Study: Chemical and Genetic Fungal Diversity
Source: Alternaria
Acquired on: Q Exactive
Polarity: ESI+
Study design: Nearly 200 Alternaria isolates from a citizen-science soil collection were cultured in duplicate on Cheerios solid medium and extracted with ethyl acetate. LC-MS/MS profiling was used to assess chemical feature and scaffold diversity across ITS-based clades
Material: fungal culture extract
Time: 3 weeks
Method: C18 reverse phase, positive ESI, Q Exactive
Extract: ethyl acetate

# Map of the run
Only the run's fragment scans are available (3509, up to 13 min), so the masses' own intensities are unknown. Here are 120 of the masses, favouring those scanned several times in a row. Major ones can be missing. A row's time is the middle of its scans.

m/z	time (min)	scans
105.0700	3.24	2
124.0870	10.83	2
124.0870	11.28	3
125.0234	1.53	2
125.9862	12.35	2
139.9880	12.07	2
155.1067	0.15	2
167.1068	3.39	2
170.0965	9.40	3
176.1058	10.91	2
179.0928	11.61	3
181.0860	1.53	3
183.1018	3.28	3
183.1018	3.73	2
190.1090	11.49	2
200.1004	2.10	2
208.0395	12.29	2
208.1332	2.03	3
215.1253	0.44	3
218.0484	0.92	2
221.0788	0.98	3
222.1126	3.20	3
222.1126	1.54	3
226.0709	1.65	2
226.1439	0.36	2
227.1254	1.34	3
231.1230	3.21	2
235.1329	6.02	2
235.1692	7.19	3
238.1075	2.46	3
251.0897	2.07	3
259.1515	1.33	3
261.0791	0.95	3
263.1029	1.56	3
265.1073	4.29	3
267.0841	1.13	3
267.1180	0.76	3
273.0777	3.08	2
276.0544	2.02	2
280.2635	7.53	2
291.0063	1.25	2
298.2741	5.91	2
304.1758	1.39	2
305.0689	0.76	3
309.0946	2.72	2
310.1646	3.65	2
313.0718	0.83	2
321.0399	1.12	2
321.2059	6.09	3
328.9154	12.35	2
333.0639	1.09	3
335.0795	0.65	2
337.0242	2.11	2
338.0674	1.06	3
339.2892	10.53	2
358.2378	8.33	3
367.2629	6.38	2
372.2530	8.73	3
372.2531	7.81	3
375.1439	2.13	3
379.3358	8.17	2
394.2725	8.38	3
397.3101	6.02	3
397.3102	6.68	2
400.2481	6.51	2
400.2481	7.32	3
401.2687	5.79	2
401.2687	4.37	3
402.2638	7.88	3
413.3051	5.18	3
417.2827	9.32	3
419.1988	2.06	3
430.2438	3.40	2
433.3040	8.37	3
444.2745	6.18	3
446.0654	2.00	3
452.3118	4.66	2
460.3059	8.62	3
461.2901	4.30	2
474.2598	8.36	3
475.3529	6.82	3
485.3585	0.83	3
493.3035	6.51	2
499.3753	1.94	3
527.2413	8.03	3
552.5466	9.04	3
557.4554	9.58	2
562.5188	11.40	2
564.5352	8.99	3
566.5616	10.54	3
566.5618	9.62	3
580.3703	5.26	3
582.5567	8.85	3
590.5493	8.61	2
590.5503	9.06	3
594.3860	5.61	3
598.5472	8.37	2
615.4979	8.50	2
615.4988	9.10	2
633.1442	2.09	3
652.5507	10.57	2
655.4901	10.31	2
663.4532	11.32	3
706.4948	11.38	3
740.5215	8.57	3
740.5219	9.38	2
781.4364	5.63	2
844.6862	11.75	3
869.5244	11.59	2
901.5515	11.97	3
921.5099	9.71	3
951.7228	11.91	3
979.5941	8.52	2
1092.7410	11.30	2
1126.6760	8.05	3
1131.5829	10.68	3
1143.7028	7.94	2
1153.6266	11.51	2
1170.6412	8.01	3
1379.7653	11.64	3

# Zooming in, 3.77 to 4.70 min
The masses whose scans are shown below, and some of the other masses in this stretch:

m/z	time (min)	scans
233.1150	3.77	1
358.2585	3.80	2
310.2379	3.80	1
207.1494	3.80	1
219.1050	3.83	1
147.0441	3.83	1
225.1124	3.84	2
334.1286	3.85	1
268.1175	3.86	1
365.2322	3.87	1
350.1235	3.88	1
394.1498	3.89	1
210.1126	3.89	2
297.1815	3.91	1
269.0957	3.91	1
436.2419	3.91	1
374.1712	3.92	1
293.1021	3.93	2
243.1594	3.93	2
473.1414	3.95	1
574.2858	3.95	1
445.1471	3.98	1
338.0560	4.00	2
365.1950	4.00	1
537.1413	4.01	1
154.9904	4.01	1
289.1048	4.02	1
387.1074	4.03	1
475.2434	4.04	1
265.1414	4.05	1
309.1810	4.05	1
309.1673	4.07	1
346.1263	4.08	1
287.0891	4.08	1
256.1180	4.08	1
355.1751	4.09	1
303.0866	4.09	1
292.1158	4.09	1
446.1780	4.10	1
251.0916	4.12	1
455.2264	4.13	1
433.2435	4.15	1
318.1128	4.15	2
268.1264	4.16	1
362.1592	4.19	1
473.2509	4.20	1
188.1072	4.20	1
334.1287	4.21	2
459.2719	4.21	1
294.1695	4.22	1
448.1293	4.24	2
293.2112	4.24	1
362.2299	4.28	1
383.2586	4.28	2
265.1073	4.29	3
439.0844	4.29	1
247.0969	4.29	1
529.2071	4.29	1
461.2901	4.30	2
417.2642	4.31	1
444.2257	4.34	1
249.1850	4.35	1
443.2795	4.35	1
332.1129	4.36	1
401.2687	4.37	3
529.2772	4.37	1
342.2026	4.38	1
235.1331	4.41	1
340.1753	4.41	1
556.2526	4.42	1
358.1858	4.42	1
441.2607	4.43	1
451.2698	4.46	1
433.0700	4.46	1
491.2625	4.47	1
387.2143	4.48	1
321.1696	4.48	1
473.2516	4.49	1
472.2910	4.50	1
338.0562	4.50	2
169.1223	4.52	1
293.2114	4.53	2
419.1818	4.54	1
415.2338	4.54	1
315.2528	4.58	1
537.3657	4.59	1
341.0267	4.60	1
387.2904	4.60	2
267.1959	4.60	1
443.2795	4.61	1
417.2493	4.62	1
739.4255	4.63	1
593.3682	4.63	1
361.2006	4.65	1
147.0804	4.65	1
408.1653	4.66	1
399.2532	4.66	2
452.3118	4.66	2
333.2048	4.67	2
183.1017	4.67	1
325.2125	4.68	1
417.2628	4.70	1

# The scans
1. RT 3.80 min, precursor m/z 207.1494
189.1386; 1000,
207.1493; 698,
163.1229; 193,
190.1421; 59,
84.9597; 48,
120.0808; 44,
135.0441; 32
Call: Likely formula C12H18N2O ([M+H]+, ion C12H19N2O+).
Peak assignments: 207.1493 = precursor; 189.1386 = C12H17N2+ (H2O lost); 163.1229 = C10H15N2+ (C2H4O lost); 120.0808 = C8H10N+ (C4H9NO lost)

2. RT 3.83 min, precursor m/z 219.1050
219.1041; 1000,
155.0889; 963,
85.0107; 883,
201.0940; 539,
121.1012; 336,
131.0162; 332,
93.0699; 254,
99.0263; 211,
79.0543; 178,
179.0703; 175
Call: The ion is C10H19O3S+.
Peak assignments: 219.1041 = precursor; 201.0940 = C10H17O2S+ (H2O lost); 155.0889 = C9H15S+ (CH2O2 + H2O lost); 131.0162 = C5H7O2S+ (C5H12O lost); 99.0263 = C5H7S+ (C5H12O3 lost); 93.0699 = C7H9+; 85.0107 = C4H5S+ (C6H14O3 lost); 79.0543 = C6H7+

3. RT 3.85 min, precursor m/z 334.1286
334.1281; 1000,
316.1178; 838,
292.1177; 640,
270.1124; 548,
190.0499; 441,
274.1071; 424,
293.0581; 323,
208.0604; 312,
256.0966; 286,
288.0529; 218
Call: Likely formula C17H19NO6 ([M+H]+, ion C17H20NO6+).
Peak assignments: 334.1281 = precursor; 316.1178 = C17H18NO5+ (H2O lost); 292.1177 = C15H18NO5+ (C2H2O lost); 274.1071 = C15H16NO4+ (C2H4O2 lost); 270.1124 = C16H16NO3+ (CH2O2 + H2O lost); 256.0966 = C15H14NO3+ (C2H6O3 lost); 208.0604 = C10H10NO4+ (C7H10O2 lost); 190.0499 = C10H8NO3+ (C7H12O3 lost)

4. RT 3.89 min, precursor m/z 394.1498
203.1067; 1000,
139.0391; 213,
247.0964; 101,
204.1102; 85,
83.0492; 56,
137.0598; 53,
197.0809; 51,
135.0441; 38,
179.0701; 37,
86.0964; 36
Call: Tentative composition C19H24NO8+.
Peak assignments: 247.0964 = C14H15O4+ (C5H9NO4 lost); 203.1067 = C13H15O2+ (C6H9NO6 lost); 197.0809 = C10H13O4+ (C9H11NO4 lost); 139.0391 = C7H7O3+; 137.0598 = C8H9O2+; 83.0492 = C5H7O+

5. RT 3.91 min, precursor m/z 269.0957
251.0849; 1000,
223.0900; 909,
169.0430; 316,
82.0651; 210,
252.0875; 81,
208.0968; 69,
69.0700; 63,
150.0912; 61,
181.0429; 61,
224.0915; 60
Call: Likely formula C12H16N2O3S ([M+H]+, ion C12H17N2O3S+).
Peak assignments: 251.0849 = C12H15N2O2S+ (H2O lost); 223.0900 = C11H15N2OS+ (CH2O2 lost); 208.0968 = C11H14NO3+ (CH3NS lost); 181.0429 = C8H9N2OS+ (C4H8O2 lost); 169.0430 = C7H9N2OS+ (C5H8O2 lost); 150.0912 = C9H12NO+ (C3H5NO2S lost); 82.0651 = C5H8N+ (C7H9NO3S lost); 69.0700 = C5H9+

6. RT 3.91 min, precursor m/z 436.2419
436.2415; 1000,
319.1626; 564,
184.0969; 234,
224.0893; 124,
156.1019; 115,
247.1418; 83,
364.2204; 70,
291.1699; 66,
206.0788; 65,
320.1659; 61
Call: Likely formula C20H35N3O6 ([M+Na]+, ion C20H35N3NaO6+).
Peak assignments: 436.2415 = precursor; 364.2204 = C17H31N3NaO4+ (C3H4O2 lost); 319.1626 = C15H24N2NaO4+ (C5H11NO2 lost); 291.1699 = C16H23N2O3+; 247.1418 = C12H20N2NaO2+ (C8H15NO4 lost); 224.0893 = C9H15NNaO4+; 206.0788 = C9H13NNaO3+; 184.0969 = C9H14NO3+; 156.1019 = C8H14NO2+

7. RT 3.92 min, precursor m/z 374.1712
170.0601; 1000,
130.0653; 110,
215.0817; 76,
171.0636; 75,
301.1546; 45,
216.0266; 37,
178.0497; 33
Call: Tentative composition C19H24N3O5+. This scan alone may not settle the call.
Peak assignments: 301.1546 = C17H21N2O3+ (C2H3NO2 lost); 215.0817 = C12H11N2O2+ (C7H13NO3 lost); 170.0601 = C11H8NO+; 130.0653 = C9H8N+

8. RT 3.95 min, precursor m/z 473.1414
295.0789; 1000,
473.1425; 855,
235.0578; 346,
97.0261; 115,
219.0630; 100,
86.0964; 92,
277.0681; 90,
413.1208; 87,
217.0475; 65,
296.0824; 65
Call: Likely formula C22H26O10 ([M+Na]+, ion C22H26NaO10+).
Peak assignments: 473.1425 = precursor; 413.1208 = C20H22NaO8+ (C2H4O2 lost); 295.0789 = C12H16NaO7+ (C10H10O3 lost); 277.0681 = C12H14NaO6+ (C10H12O4 lost); 235.0578 = C10H12NaO5+; 219.0630 = C10H12NaO4+; 217.0475 = C10H10NaO4+; 97.0261 = C3H6NaO2+

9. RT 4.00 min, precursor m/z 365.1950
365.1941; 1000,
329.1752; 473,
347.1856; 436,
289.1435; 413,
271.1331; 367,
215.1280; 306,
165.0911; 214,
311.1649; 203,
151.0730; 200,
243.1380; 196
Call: Tentative composition C20H29O6+.
Peak assignments: 365.1941 = precursor; 347.1856 = C20H27O5+ (H2O lost); 329.1752 = C20H25O4+ (2 H2O lost); 311.1649 = C20H23O3+ (3 H2O lost); 289.1435 = C17H21O4+ (C3H8O2 lost); 271.1331 = C17H19O3+; 243.1380 = C16H19O2+ (C4H10O4 lost); 215.1280 = C11H19O4+ (C9H10O2 lost); 165.0911 = C10H13O2+

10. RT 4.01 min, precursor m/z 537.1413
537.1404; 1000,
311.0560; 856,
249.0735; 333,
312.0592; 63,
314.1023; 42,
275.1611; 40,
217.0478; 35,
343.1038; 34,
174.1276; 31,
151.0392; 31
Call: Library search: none. Candidate ion formulas, none certain: C24H26N4NaO7S+ 0.10.

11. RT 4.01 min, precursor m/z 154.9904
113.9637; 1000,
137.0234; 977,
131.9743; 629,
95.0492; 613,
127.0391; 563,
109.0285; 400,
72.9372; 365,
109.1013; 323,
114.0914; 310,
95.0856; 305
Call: Reads as iron adduct ion (FeC4H7N2O+).

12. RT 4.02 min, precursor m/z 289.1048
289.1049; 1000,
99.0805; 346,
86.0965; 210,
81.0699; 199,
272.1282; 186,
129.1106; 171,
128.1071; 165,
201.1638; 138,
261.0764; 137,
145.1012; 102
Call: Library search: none. No confident formula. Fragments with one fitting formula: 145.1012 C11H13+, 128.1071 C7H14NO+, 99.0805 C6H11O+, 86.0965 C5H12N+, 81.0699 C6H9+. Possible markers: 86.0965 (leucine or isoleucine immonium).

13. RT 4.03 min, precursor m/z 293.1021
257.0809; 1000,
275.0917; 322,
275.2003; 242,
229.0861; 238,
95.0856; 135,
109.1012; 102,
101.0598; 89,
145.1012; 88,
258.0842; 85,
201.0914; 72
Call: Tentatively Altenuene, COc1cc(O)c2c(c1)C1=CC(O)C(O)CC1(C)OC2=O or a related isomer (C15H16O6, [M+H]+).
Peak assignments: 275.0917 = C15H15O5+ (H2O lost); 257.0809 = C15H13O4+ (2 H2O lost); 229.0861 = C14H13O3+ (CH2O2 + H2O lost); 201.0914 = C13H13O2+ (C2H4O4 lost); 145.1012 = C11H13+ (C4H4O6 lost); 109.1012 = C8H13+ (C7H4O6 lost); 101.0598 = C5H9O2+ (C10H8O4 lost); 95.0856 = C7H11+ (C8H6O6 lost)
Chance of each structure for C15H16O6 [M+H]+: Altenuene, COc1cc(O)c2c(c1)C1=CC(O)C(O)CC1(C)OC2=O (36%); other (64%)

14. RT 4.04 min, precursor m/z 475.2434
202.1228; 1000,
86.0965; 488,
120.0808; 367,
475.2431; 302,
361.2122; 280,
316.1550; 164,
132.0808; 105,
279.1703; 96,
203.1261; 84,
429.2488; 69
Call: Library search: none. No confident formula. Fragments with one fitting formula: 132.0808 C9H10N+, 120.0808 C8H10N+, 86.0965 C5H12N+. Possible markers: 120.0808 (phenylalanine immonium), 86.0965 (leucine or isoleucine immonium).

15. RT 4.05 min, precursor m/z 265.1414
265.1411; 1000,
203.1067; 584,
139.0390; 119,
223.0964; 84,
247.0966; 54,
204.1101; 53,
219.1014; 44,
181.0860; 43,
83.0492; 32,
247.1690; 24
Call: The ion is C13H22NaO4+. Another ion of the same compound would help confirm this.

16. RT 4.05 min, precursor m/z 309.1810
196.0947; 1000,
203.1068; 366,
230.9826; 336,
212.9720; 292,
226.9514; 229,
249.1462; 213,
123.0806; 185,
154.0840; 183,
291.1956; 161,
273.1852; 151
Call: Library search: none. No confident formula. Fragments with one fitting formula: 123.0806 C8H11O+.

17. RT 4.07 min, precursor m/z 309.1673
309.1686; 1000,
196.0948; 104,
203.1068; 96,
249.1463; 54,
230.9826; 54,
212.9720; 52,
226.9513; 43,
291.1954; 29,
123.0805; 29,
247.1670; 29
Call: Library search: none. No confident formula. Mass differences fit C2H4O2 to 249.1463. Fragments with one fitting formula: 123.0805 C8H11O+.

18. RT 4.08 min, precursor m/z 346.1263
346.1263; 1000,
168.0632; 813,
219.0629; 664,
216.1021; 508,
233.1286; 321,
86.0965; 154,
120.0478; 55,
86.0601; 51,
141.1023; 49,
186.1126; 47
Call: Likely formula C16H21NO6 ([M+Na]+, ion C16H21NNaO6+).
Peak assignments: 346.1263 = precursor; 219.0629 = C10H12NaO4+ (C6H9NO2 lost); 216.1021 = C13H14NO2+ (C3H7NaO4 lost); 186.1126 = C9H16NO3+ (C7H5NaO3 lost); 168.0632 = C6H11NNaO3+ (C10H10O3 lost); 86.0965 = C5H12N+; 86.0601 = C4H8NO+

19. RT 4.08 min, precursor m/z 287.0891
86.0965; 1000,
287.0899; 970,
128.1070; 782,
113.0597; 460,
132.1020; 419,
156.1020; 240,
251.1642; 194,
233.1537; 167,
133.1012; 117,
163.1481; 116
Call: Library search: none. No confident formula. Fragments with one fitting formula: 156.1020 C8H14NO2+, 133.1012 C10H13+, 132.1020 C6H14NO2+, 128.1070 C7H14NO+, 113.0597 C6H9O2+, 86.0965 C5H12N+. Possible markers: 86.0965 (leucine or isoleucine immonium).

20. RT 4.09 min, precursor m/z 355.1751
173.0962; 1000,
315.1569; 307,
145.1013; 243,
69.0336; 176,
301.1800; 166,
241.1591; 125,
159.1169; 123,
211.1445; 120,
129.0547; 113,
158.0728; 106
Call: Likely formula C18H26O7 ([M+H]+, ion C18H27O7+).
Peak assignments: 241.1591 = C17H21O+; 173.0962 = C12H13O+ (C6H14O6 lost); 159.1169 = C12H15+ (C6H12O7 lost); 158.0728 = C11H10O+•; 145.1013 = C11H13+; 129.0547 = C6H9O3+; 69.0336 = C4H5O+

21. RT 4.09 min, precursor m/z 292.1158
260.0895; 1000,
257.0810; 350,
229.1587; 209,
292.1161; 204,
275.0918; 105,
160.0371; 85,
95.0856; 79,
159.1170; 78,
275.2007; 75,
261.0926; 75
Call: Likely formula C13H19NO5 ([M+Na]+, ion C13H19NNaO5+).
Peak assignments: 292.1161 = precursor; 260.0895 = C12H15NNaO4+ (CH4O lost); 160.0371 = C7H7NNaO2+ (C6H12O3 lost); 159.1170 = C12H15+ (CH4NNaO5 lost); 95.0856 = C7H11+ (C6H8NNaO5 lost)

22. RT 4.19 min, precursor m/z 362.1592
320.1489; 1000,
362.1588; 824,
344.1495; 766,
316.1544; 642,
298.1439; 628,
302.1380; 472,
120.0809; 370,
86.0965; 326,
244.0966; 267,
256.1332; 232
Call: Likely formula C19H23NO6 ([M+H]+, ion C19H24NO6+).
Peak assignments: 362.1588 = precursor; 344.1495 = C19H22NO5+ (H2O lost); 320.1489 = C17H22NO5+ (C2H2O lost); 316.1544 = C18H22NO4+ (CH2O2 lost); 302.1380 = C17H20NO4+ (C2H4O2 lost); 298.1439 = C18H20NO3+ (CH2O2 + H2O lost); 256.1332 = C16H18NO2+ (C3H6O4 lost); 244.0966 = C14H14NO3+ (C5H10O3 lost); 120.0809 = C8H10N+; 86.0965 = C5H12N+

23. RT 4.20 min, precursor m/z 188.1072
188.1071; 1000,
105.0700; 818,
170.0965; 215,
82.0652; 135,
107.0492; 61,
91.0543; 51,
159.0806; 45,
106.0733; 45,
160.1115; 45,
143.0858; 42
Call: The ion is C12H14NO+.
Peak assignments: 188.1071 = precursor; 170.0965 = C12H12N+ (H2O lost); 160.1115 = C11H14N+ (CO lost); 159.0806 = C11H11O+ (CH3N lost); 143.0858 = C11H11+ (CH3NO lost); 107.0492 = C7H7O+ (C5H7N lost); 105.0700 = C8H9+ (C4H5NO lost); 91.0543 = C7H7+ (C5H7NO lost); 82.0652 = C5H8N+ (C7H6O lost)
Chance of each structure for C12H13NO [M+H]+: 4-oxo-5-phenylhexanenitrile, CC(C(=O)CCC#N)c1ccccc1 (16%); other (84%)

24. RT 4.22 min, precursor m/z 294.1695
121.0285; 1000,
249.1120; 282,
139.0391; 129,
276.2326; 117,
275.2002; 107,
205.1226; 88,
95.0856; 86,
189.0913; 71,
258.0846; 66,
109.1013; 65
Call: The ion is C16H24NO4+.
Peak assignments: 249.1120 = C14H17O4+ (C2H7N lost); 205.1226 = C13H17O2+ (C3H7NO2 lost); 189.0913 = C12H13O2+ (C4H11NO2 lost); 139.0391 = C7H7O3+ (C9H17NO lost); 121.0285 = C7H5O2+ (C9H19NO2 lost); 109.1013 = C8H13+ (C8H11NO4 lost); 95.0856 = C7H11+ (C9H13NO4 lost)

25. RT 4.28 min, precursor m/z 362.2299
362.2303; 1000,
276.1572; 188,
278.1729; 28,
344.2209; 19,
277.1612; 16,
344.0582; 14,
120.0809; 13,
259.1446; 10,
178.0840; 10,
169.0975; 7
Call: Likely formula C19H33NO4 ([M+Na]+, ion C19H33NNaO4+).
Peak assignments: 362.2303 = precursor; 344.2209 = C19H31NNaO3+ (H2O lost); 278.1729 = C14H25NNaO3+ (C5H8O lost); 276.1572 = C14H23NNaO3+ (C5H10O lost); 178.0840 = C8H13NNaO2+ (C11H20O2 lost); 120.0809 = C8H10N+

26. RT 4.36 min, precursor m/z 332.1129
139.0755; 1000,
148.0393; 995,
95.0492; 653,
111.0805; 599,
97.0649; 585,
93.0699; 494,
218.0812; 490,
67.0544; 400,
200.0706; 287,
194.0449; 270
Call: The ion is C17H18NO6+.
Peak assignments: 218.0812 = C12H12NO3+ (C5H6O3 lost); 200.0706 = C12H10NO2+ (C5H8O4 lost); 194.0449 = C9H8NO4+ (C8H10O2 lost); 148.0393 = C8H6NO2+ (C9H12O4 lost); 139.0755 = C8H11O2+ (C9H7NO4 lost); 111.0805 = C7H11O+; 97.0649 = C6H9O+; 95.0492 = C6H7O+; 93.0699 = C7H9+; 67.0544 = C5H7+

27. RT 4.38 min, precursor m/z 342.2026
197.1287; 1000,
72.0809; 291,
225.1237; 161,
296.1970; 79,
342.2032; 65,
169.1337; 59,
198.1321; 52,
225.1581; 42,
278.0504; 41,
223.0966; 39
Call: Likely formula C16H27N3O5 ([M+H]+, ion C16H28N3O5+). Likely class: Carboxylic acids and derivatives.
Peak assignments: 342.2032 = precursor; 296.1970 = C15H26N3O3+ (CH2O2 lost); 225.1237 = C11H17N2O3+ (C5H11NO2 lost); 197.1287 = C10H17N2O2+ (C6H11NO3 lost); 169.1337 = C9H17N2O+ (C7H11NO4 lost); 72.0809 = C4H10N+

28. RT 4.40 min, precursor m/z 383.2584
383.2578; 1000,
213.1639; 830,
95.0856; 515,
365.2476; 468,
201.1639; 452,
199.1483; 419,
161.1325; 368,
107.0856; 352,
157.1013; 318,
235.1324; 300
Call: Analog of 9-acetyl-17-hydroxy-10,14-dimethyl-20-oxahexacyclo[11.9.0.0<2,10>.0<4,9>.0<14, 19>.0<19,21>]docosane (CC(=O)C12CCCCC1CC1C3CC4OC45CC(O)CCC5(C)C3CCC12C); mass difference -4.0313, -H4. So [M+H]+ of C25H34O3. The link is tentative.
Peak assignments: 383.2578 = precursor; 365.2476 = C25H33O2+ (H2O lost); 213.1639 = C16H21+ (C9H14O3 lost); 201.1639 = C15H21+ (C10H14O3 lost); 199.1483 = C15H19+ (C10H16O3 lost); 161.1325 = C12H17+; 157.1013 = C12H13+; 107.0856 = C8H11+; 95.0856 = C7H11+

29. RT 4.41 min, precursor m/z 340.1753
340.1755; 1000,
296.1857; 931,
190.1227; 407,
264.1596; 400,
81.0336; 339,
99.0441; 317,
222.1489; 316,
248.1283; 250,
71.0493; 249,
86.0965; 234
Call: The ion is C17H26NO6+.
Peak assignments: 340.1755 = precursor; 296.1857 = C16H26NO4+ (CO2 lost); 264.1596 = C15H22NO3+ (C2H4O3 lost); 248.1283 = C14H18NO3+ (C3H8O3 lost); 222.1489 = C13H20NO2+ (C4H6O4 lost); 190.1227 = C12H16NO+ (C5H10O5 lost); 99.0441 = C5H7O2+; 86.0965 = C5H12N+; 81.0336 = C5H5O+; 71.0493 = C4H7O+

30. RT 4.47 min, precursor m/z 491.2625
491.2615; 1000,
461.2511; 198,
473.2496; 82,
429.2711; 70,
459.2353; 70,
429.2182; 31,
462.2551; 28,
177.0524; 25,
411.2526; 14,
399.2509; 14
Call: Likely formula C25H40O8 ([M+Na]+, ion C25H40NaO8+).
Peak assignments: 491.2615 = precursor; 473.2496 = C25H38NaO7+ (H2O lost); 461.2511 = C24H38NaO7+ (CH2O lost); 459.2353 = C24H36NaO7+ (CH4O lost); 399.2509 = C23H36NaO4+ (C2H4O4 lost); 177.0524 = C8H10NaO3+

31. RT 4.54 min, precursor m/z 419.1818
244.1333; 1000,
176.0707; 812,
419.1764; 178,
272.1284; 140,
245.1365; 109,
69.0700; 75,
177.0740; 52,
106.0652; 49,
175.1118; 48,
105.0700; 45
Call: Likely formula C21H26N2O7 ([M+H]+, ion C21H27N2O7+).
Peak assignments: 272.1284 = C16H18NO3+ (C5H9NO4 lost); 244.1333 = C15H18NO2+ (C6H9NO5 lost); 176.0707 = C10H10NO2+; 175.1118 = C12H15O+; 106.0652 = C7H8N+; 105.0700 = C8H9+; 69.0700 = C5H9+

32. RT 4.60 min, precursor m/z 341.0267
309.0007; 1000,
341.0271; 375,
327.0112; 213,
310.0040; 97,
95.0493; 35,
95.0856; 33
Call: Likely formula C15H10O8 ([M+Na]+, ion C15H10NaO8+).
Peak assignments: 341.0271 = precursor; 327.0112 = C14H8NaO8+ (CH2 lost)
Chance of each structure for C15H10O8 [M+Na]+: Lateropyrone, COC(=O)c1oc(=O)c2c(O)c3c(=O)cc(C)oc3cc2c1O (24%); 4-O-Carbomethoxylamellicolic anhydride, COC(=O)c1c(O)c2c3c(c(O)cc(O)c3c1C)C(=O)OC2=O (15%); other (61%)

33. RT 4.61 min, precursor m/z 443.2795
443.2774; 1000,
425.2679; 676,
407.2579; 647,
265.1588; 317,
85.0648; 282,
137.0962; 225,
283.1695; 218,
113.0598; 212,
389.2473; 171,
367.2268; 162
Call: Formula only (level 4): ion C27H39O5+; adduct uncertain.
Peak assignments: 443.2774 = precursor; 425.2679 = C27H37O4+ (H2O lost); 407.2579 = C27H35O3+ (2 H2O lost); 389.2473 = C27H33O2+ (3 H2O lost); 367.2268 = C24H31O3+ (C3H8O2 lost); 283.1695 = C19H23O2+ (C8H16O3 lost); 265.1588 = C19H21O+ (C8H18O4 lost); 137.0962 = C9H13O+; 113.0598 = C6H9O2+; 85.0648 = C5H9O+

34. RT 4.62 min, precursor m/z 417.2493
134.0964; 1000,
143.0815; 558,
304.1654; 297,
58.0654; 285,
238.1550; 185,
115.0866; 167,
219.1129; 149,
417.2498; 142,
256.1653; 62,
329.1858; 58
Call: Likely formula C22H32N4O4 ([M+H]+, ion C22H33N4O4+). Likely class: Carboxylic acids and derivatives.
Peak assignments: 417.2498 = precursor; 329.1858 = C19H25N2O3+ (C3H8N2O lost); 304.1654 = C16H22N3O3+ (C6H11NO lost); 256.1653 = C12H22N3O3+ (C10H11NO lost); 238.1550 = C12H20N3O2+ (C10H13NO2 lost); 219.1129 = C12H15N2O2+ (C10H18N2O2 lost); 143.0815 = C6H11N2O2+; 134.0964 = C9H12N+; 115.0866 = C5H11N2O+; 58.0654 = C3H8N+
Chance of each structure for C22H32N4O4 [M+H]+: CC(C)CC1N=C(O)C(C)N(C)C(=O)CN=C(O)C(Cc2ccccc2)N(C)C1=O (14%); CC(C)CC1NC(=O)C(Cc2ccccc2)N(C)C(=O)CNC(=O)C(C)N(C)C1=O (in silico) (3%); other (83%)

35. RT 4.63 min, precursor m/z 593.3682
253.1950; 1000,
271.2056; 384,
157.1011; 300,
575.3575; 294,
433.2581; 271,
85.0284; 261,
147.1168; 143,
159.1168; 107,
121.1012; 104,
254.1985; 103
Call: The ion is C33H53O9+. Likely class: Steroids and steroid derivatives.
Peak assignments: 575.3575 = C33H51O8+ (H2O lost); 433.2581 = C25H37O6+ (C8H16O3 lost); 271.2056 = C19H27O+; 253.1950 = C19H25+; 159.1168 = C12H15+; 157.1011 = C12H13+; 147.1168 = C11H15+; 85.0284 = C4H5O2+

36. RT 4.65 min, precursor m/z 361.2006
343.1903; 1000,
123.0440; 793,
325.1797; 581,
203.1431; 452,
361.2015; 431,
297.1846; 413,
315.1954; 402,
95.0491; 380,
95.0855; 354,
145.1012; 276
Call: The ion is C21H29O5+. Likely class: Prenol lipids.
Peak assignments: 361.2015 = precursor; 343.1903 = C21H27O4+ (H2O lost); 325.1797 = C21H25O3+ (2 H2O lost); 315.1954 = C20H27O3+ (CH2O2 lost); 297.1846 = C20H25O2+ (CH2O2 + H2O lost); 203.1431 = C14H19O+ (C7H10O4 lost); 145.1012 = C11H13+; 123.0440 = C7H7O2+; 95.0855 = C7H11+; 95.0491 = C6H7O+

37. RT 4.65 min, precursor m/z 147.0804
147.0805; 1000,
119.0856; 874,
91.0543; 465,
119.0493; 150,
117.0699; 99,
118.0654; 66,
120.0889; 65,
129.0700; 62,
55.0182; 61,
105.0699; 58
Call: The ion is C10H11O+.
Peak assignments: 147.0805 = precursor; 129.0700 = C10H9+ (H2O lost); 119.0856 = C9H11+ (CO lost); 119.0493 = C8H7O+ (C2H4 lost); 117.0699 = C9H9+ (CH2O lost); 105.0699 = C8H9+ (C2H2O lost); 91.0543 = C7H7+ (C3H4O lost); 55.0182 = C3H3O+ (C7H8 lost)

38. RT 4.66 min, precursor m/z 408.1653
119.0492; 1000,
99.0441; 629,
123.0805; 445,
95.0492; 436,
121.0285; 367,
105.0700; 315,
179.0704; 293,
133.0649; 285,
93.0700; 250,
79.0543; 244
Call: Likely formula C20H22O8 ([M+NH4]+, ion C20H26NO8+).
Peak assignments: 179.0704 = C10H11O3+; 133.0649 = C9H9O+; 123.0805 = C8H11O+; 121.0285 = C7H5O2+; 119.0492 = C8H7O+; 105.0700 = C8H9+; 99.0441 = C5H7O2+; 95.0492 = C6H7O+; 93.0700 = C7H9+; 79.0543 = C6H7+

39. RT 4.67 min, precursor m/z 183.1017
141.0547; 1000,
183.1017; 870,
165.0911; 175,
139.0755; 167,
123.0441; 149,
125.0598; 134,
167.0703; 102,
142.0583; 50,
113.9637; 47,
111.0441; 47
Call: Likely formula C10H14O3 ([M+H]+, ion C10H15O3+).
Peak assignments: 183.1017 = precursor; 167.0703 = C9H11O3+ (CH4 lost); 165.0911 = C10H13O2+ (H2O lost); 141.0547 = C7H9O3+ (C3H6 lost); 139.0755 = C8H11O2+ (C2H4O lost); 125.0598 = C7H9O2+ (C3H6O lost); 123.0441 = C7H7O2+ (C3H8O lost); 111.0441 = C6H7O2+ (C4H8O lost)

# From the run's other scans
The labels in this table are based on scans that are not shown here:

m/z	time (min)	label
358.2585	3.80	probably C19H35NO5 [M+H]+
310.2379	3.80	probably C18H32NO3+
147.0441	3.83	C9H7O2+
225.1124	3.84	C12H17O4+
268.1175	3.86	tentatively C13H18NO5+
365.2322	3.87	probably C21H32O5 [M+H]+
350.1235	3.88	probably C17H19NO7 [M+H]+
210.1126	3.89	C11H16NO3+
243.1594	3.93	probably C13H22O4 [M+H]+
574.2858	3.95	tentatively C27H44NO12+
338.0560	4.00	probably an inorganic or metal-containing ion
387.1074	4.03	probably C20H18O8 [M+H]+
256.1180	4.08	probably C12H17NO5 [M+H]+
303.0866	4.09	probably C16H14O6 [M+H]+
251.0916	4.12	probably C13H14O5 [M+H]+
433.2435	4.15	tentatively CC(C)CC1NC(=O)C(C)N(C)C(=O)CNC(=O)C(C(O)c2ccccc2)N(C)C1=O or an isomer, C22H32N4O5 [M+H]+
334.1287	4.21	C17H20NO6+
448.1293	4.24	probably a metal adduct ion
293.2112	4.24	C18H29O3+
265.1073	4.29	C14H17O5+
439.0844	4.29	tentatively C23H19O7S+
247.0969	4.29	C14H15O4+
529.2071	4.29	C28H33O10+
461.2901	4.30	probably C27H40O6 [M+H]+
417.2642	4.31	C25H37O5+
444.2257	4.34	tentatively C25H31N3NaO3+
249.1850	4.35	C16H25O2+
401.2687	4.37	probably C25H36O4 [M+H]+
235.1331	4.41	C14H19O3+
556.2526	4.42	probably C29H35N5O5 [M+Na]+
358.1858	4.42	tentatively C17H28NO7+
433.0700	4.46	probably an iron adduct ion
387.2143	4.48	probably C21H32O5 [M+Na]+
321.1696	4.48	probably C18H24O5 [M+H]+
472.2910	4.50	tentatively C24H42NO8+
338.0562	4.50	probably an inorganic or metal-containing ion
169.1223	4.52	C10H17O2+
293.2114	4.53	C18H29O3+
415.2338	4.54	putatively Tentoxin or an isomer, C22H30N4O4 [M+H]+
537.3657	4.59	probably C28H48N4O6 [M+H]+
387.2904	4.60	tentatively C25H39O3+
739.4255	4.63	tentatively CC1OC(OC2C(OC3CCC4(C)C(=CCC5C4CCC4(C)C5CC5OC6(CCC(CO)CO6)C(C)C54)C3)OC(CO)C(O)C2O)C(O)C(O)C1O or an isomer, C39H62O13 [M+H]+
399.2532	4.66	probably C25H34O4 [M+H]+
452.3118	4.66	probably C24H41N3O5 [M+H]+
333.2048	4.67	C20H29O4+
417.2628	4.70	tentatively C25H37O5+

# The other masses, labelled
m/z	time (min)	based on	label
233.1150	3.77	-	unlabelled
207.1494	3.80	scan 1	probably C12H18N2O [M+H]+
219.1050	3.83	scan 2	C10H19O3S+
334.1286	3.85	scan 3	probably C17H19NO6 [M+H]+
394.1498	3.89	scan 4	tentatively C19H24NO8+
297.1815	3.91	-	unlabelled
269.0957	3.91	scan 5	probably C12H16N2O3S [M+H]+
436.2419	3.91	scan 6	probably C20H35N3O6 [M+Na]+
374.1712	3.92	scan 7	tentatively C19H24N3O5+
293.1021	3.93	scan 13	tentatively Altenuene or an isomer, C15H16O6 [M+H]+
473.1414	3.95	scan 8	probably C22H26O10 [M+Na]+
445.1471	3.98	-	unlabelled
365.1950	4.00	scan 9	tentatively C20H29O6+
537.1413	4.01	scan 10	unlabelled
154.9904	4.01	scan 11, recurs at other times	probably an iron adduct ion (perhaps background, or a peak's tail)
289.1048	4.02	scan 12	unlabelled
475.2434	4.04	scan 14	unlabelled
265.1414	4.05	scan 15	probably C13H22NaO4+
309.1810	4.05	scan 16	unlabelled
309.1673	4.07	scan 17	unlabelled
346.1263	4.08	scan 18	probably C16H21NO6 [M+Na]+
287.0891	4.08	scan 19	unlabelled
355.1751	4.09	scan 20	probably C18H26O7 [M+H]+
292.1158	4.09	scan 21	probably C13H19NO5 [M+Na]+
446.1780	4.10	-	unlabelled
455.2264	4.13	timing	probably [M+Na]+ of the molecule that gives 433.2435 (C22H32N4O5)
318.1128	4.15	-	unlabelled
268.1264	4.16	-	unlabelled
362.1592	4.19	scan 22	probably C19H23NO6 [M+H]+
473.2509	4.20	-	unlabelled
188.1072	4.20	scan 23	C12H14NO+
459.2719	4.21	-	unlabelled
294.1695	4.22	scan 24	C16H24NO4+
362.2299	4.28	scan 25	probably C19H33NO4 [M+Na]+
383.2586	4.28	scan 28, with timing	probably [M+H-H2O]+ of the molecule that gives 401.2687 (C25H36O4)
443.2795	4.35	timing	probably [M+H-H2O]+ of the molecule that gives 461.2901 (C27H40O6)
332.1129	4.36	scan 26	C17H18NO6+
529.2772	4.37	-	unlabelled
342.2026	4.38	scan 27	probably C16H27N3O5 [M+H]+
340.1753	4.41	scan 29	C17H26NO6+
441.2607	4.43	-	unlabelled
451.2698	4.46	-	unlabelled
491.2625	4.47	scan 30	probably C25H40O8 [M+Na]+
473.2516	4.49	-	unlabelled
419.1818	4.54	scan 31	probably C21H26N2O7 [M+H]+
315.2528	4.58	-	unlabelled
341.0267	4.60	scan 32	probably C15H10O8 [M+Na]+
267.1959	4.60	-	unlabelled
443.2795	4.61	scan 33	C27H39O5+
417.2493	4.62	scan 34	probably C22H32N4O4 [M+H]+
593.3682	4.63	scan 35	C33H53O9+
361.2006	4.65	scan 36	C21H29O5+
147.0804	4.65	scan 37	C10H11O+
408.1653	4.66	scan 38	probably C20H22O8 [M+NH4]+
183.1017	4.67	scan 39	probably C10H14O3 [M+H]+
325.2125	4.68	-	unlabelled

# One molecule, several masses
- At 4.15 min, 2 masses probably come from one molecule, tentatively CC(C)CC1NC(=O)C(C)N(C)C(=O)CNC(=O)C(C(O)c2ccccc2)N(C)C1=O or an isomer (C22H32N4O5): 433.2435 [M+H]+ and 455.2264 [M+Na]+.
- At 4.30 min, 2 masses probably come from one molecule, C27H40O6: 461.2901 [M+H]+ and 443.2795 [M+H-H2O]+.
- At 4.37 min, 2 masses probably come from one molecule, C25H36O4: 401.2687 [M+H]+ and 383.2586 [M+H-H2O]+.